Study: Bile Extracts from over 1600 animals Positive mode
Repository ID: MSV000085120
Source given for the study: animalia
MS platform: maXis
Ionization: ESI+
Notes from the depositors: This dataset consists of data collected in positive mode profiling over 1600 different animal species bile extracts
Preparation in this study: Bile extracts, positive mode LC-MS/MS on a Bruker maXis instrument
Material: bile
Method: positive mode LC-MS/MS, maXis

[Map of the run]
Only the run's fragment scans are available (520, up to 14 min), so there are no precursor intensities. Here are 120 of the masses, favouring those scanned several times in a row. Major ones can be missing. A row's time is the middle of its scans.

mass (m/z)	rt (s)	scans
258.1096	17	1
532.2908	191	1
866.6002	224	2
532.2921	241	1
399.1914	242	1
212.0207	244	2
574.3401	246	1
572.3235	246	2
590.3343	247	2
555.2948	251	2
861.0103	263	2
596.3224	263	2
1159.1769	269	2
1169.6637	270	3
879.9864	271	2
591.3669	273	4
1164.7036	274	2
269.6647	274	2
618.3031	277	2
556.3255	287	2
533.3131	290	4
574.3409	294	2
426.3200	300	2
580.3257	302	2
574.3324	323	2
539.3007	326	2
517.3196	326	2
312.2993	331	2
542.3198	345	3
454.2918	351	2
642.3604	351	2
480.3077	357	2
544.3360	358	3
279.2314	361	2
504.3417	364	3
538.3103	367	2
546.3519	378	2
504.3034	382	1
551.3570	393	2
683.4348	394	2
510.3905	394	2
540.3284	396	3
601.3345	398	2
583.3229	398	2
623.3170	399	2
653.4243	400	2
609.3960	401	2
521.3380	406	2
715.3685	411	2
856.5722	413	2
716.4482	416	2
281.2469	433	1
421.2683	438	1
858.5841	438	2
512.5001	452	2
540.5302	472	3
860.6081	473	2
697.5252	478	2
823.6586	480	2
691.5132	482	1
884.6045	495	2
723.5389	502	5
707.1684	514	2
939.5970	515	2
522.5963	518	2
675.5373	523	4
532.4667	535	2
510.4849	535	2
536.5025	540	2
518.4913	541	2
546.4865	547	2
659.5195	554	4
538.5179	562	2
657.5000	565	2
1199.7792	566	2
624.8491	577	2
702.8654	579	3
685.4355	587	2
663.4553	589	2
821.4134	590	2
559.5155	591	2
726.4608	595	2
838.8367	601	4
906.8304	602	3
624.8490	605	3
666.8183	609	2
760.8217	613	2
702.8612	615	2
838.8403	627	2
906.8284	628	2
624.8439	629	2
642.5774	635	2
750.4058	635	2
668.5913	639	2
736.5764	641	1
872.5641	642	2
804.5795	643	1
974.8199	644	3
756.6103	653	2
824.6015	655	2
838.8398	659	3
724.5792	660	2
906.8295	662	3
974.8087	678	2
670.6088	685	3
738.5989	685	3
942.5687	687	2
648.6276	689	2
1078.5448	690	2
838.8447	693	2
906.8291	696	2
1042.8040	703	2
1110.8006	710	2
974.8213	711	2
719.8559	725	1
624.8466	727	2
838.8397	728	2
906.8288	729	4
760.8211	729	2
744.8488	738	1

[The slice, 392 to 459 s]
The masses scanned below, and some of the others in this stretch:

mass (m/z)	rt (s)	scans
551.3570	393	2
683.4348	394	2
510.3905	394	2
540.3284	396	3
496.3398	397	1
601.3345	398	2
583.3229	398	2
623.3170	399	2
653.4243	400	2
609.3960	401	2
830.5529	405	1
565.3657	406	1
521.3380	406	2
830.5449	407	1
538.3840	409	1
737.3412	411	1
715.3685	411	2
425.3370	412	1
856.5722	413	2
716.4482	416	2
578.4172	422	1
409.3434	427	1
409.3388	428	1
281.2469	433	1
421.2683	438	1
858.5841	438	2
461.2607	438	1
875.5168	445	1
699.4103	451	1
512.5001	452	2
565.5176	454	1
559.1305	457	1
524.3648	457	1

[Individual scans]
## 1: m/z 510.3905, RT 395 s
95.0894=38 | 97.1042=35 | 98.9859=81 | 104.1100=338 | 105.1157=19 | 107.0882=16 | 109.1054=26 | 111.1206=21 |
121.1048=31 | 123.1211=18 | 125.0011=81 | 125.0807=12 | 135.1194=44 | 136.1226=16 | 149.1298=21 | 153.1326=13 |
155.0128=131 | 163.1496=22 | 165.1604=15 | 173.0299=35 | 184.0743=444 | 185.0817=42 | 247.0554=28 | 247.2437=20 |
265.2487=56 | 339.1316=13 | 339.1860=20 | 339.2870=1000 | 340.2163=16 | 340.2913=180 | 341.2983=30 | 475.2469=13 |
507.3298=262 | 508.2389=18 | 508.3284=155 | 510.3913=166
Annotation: The ion is C26H57NO6P+. This scan alone may not settle the call.

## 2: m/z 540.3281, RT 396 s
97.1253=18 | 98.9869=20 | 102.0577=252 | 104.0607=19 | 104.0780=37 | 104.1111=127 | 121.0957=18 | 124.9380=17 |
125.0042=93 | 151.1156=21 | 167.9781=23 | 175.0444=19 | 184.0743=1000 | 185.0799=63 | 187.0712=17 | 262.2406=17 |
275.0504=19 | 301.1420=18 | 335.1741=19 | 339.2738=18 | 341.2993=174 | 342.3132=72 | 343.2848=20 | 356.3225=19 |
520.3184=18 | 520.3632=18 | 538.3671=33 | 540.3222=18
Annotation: Ion C25H51NO9P+, likely [M+H]+ of C25H50NO9P; structure open.
Assigned peaks: m/z 184.0743 C5H15NO4P+

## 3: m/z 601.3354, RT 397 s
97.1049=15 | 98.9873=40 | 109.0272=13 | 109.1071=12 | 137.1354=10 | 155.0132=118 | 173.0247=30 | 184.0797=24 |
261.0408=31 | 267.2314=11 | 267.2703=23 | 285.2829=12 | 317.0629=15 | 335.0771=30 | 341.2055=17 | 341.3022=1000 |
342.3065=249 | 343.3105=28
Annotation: The ion is C27H54O12P+.

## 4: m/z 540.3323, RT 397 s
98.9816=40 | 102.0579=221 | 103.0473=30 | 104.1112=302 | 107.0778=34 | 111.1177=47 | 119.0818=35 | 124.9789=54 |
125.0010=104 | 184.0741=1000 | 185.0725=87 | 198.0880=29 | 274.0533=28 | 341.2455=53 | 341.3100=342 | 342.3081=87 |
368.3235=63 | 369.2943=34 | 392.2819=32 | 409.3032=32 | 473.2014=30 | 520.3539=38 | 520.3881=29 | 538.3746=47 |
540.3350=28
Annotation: Ion C25H51NO9P+, likely [M+H]+ of C25H50NO9P; structure open.
Assigned peaks: m/z 111.1177 C8H15+ | m/z 125.0010 C2H6O4P+ | m/z 184.0741 C5H15NO4P+ | m/z 540.3350 C25H51NO9P+ (precursor)

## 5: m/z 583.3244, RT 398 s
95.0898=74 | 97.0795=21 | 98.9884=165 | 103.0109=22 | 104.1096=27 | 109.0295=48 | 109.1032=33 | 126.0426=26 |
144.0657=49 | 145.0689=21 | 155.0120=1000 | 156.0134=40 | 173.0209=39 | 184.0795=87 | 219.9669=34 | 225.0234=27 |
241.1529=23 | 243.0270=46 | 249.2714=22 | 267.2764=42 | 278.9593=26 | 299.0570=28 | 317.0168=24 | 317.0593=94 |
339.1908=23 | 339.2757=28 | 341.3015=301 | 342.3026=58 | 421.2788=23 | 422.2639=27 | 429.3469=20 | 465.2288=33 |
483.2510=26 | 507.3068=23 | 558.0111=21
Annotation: Probably LPI 18:0, C27H53O12P, as [M+H-H2O]+.
Assigned peaks: m/z 109.0295 C6H5O2+ | m/z 243.0270 C6H12O8P+

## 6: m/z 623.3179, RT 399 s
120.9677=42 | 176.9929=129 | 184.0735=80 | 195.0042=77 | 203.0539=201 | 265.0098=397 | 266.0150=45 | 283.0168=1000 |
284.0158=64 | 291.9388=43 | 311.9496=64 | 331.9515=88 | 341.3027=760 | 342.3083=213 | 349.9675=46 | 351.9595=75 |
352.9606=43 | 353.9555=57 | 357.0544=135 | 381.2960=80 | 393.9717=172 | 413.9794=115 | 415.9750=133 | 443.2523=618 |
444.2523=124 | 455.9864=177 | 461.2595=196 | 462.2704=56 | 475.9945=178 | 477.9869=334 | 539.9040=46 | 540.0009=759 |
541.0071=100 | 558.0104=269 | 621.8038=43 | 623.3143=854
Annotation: Ion formula probably C27H53NaO12P+. This scan alone may not settle the call.

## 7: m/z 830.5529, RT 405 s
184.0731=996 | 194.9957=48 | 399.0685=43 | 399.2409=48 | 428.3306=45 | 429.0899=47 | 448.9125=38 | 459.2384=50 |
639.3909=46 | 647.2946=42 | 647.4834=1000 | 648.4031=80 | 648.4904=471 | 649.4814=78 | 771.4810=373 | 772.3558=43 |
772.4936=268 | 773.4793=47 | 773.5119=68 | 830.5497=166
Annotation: Ion formula probably C42H82NNaO11P+.
Assigned peaks: m/z 459.2384 C19H40O10P+ | m/z 771.4810 C39H73NaO11P+ (loss of C3H9N) | m/z 830.5497 C42H82NNaO11P+ (precursor)

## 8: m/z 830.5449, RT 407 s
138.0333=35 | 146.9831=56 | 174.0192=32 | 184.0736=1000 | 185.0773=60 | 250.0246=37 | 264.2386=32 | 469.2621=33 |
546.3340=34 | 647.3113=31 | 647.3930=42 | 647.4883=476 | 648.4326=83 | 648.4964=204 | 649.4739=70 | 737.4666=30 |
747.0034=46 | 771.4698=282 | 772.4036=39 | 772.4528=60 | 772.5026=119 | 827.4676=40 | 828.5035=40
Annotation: Ion formula probably C42H82NNaO11P+. This scan alone may not settle the call.

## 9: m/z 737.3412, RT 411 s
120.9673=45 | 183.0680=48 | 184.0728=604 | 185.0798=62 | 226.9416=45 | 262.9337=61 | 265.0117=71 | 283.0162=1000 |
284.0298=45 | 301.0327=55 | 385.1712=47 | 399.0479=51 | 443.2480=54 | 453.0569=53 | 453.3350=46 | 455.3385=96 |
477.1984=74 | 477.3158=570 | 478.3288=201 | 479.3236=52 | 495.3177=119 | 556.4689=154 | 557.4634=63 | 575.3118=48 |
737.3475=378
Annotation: Tentative formulas, best first: C34H57O15S+ 0.11.

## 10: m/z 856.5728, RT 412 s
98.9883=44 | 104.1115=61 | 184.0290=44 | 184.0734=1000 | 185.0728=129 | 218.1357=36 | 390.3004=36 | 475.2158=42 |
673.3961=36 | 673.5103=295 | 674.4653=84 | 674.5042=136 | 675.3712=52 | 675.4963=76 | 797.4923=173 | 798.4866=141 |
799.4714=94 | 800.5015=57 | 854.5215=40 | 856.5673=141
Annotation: Ion formula probably C44H84NNaO11P+.
Assigned peaks: m/z 797.4923 C41H75NaO11P+ (loss of C3H9N) | m/z 798.4866 C40H74NNaO11P+ (loss of C4H10) | m/z 800.5015 C40H76NNaO11P+ (loss of C4H8) | m/z 856.5673 C44H84NNaO11P+ (precursor)

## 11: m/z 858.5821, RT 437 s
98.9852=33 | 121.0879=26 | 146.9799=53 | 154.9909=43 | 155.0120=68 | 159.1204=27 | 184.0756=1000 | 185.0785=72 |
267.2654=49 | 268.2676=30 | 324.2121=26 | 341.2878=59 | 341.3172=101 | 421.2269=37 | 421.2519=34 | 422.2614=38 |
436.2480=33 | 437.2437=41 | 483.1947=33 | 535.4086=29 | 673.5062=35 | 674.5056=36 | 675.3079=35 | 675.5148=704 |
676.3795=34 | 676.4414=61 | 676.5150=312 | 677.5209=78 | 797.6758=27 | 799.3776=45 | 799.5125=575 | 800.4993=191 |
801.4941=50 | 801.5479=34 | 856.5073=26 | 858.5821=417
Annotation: Ion C46H85NO11P+, likely [M+H]+ of C46H84NO11P; structure open. This scan alone may not settle the call.
Assigned peaks: m/z 154.9909 C6H4O3P+ | m/z 184.0756 C12H10NO+ | m/z 341.2878 C24H37O+ | m/z 676.5150 C40H70NO7+ | m/z 799.5125 C43H76O11P+ (loss of C3H9N) | m/z 858.5821 C46H85NO11P+ (precursor)

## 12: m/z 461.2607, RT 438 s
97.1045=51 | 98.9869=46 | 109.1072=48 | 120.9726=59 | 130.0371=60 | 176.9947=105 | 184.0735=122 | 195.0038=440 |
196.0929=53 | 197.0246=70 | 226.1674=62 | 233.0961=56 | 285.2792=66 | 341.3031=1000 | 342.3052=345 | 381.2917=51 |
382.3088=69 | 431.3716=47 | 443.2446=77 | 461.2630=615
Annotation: The ion is C21H43NaO7P+.

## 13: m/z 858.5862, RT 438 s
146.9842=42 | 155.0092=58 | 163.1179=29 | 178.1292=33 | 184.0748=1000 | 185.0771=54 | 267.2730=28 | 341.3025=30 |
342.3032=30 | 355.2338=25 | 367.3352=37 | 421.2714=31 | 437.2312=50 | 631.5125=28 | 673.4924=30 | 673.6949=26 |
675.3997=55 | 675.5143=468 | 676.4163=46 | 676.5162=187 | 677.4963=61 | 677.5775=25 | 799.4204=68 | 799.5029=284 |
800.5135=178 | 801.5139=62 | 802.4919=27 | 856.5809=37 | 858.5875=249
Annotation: Ion formula probably C46H85NO11P+. This scan alone may not settle the call.
Assigned peaks: m/z 146.9842 C4H4O4P+ | m/z 675.5143 C41H72O5P+ | m/z 676.4163 C34H63NO10P+ | m/z 800.5135 C42H75NO11P+ (loss of C4H10) | m/z 858.5875 C46H85NO11P+ (precursor)

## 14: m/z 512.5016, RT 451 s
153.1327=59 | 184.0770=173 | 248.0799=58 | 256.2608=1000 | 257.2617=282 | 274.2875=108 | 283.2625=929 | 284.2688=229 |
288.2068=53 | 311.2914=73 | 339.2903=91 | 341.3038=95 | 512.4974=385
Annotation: The ion is C32H66NO3+. This scan alone may not settle the call.

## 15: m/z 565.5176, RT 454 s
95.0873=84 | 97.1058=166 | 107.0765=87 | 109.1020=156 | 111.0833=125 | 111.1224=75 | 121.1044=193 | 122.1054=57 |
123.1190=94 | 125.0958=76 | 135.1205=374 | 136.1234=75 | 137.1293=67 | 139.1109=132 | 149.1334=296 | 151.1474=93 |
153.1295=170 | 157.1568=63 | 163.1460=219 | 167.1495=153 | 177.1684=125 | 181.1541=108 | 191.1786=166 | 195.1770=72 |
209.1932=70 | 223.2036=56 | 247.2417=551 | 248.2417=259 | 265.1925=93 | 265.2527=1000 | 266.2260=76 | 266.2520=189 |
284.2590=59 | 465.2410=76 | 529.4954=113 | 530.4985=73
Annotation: Ion formula probably C36H69O4+. This scan alone may not settle the call.
Assigned peaks: m/z 95.0873 C7H11+ | m/z 109.1020 C8H13+ | m/z 125.0958 C8H13O+ | m/z 139.1109 C9H15O+ | m/z 149.1334 C11H17+ | m/z 151.1474 C11H19+ | m/z 191.1786 C14H23+ | m/z 247.2417 C18H31+ | m/z 265.2527 C18H33O+ | m/z 529.4954 C36H65O2+ (loss of 2 H2O)

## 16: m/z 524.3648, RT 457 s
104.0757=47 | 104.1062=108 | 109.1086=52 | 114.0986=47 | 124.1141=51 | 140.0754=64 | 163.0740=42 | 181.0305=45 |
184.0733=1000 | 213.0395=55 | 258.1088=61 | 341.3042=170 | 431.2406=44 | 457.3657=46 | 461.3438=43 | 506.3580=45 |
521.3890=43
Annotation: Ion formula probably C26H55NO7P+. This scan alone may not settle the call.
Assigned peaks: m/z 104.1062 C5H14NO+ | m/z 184.0733 C5H15NO4P+ | m/z 258.1088 C8H21NO6P+ | m/z 341.3042 C21H41O3+ | m/z 461.3438 C25H50O5P+ (loss of CH5NO2) | m/z 506.3580 C26H53NO6P+ (loss of H2O)

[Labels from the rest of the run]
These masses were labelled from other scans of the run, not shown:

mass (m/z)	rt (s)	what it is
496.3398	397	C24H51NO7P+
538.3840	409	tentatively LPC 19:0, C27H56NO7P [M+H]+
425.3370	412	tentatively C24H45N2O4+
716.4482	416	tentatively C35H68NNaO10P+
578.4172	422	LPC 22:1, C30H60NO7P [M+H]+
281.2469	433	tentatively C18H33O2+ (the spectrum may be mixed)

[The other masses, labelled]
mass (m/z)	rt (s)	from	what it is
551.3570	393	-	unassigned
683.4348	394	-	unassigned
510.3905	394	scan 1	probably C26H57NO6P+
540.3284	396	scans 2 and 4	probably C25H50NO9P [M+H]+
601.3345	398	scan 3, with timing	probably [M+H]+ of the molecule that gives 583.3229 (likely LPI 18:0)
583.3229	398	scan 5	likely LPI 18:0, C27H53O12P [M+H-H2O]+
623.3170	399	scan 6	tentatively C27H53NaO12P+
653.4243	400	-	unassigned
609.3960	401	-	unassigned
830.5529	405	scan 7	tentatively C42H82NNaO11P+
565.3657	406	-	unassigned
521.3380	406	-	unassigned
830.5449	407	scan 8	tentatively C42H82NNaO11P+
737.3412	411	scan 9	unassigned
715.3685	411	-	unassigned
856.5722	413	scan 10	tentatively C44H84NNaO11P+
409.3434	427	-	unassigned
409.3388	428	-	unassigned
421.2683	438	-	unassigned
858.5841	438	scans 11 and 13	probably C46H84NO11P [M+H]+
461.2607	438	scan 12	probably C21H43NaO7P+
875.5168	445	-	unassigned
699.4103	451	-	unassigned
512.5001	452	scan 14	probably C32H66NO3+
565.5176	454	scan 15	tentatively C36H69O4+
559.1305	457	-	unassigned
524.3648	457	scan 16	tentatively C26H55NO7P+

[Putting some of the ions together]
- At 398 s, 2 masses probably come from one molecule, likely LPI 18:0 (C27H53O12P): 583.3229 [M+H-H2O]+ and 601.3345 [M+H]+.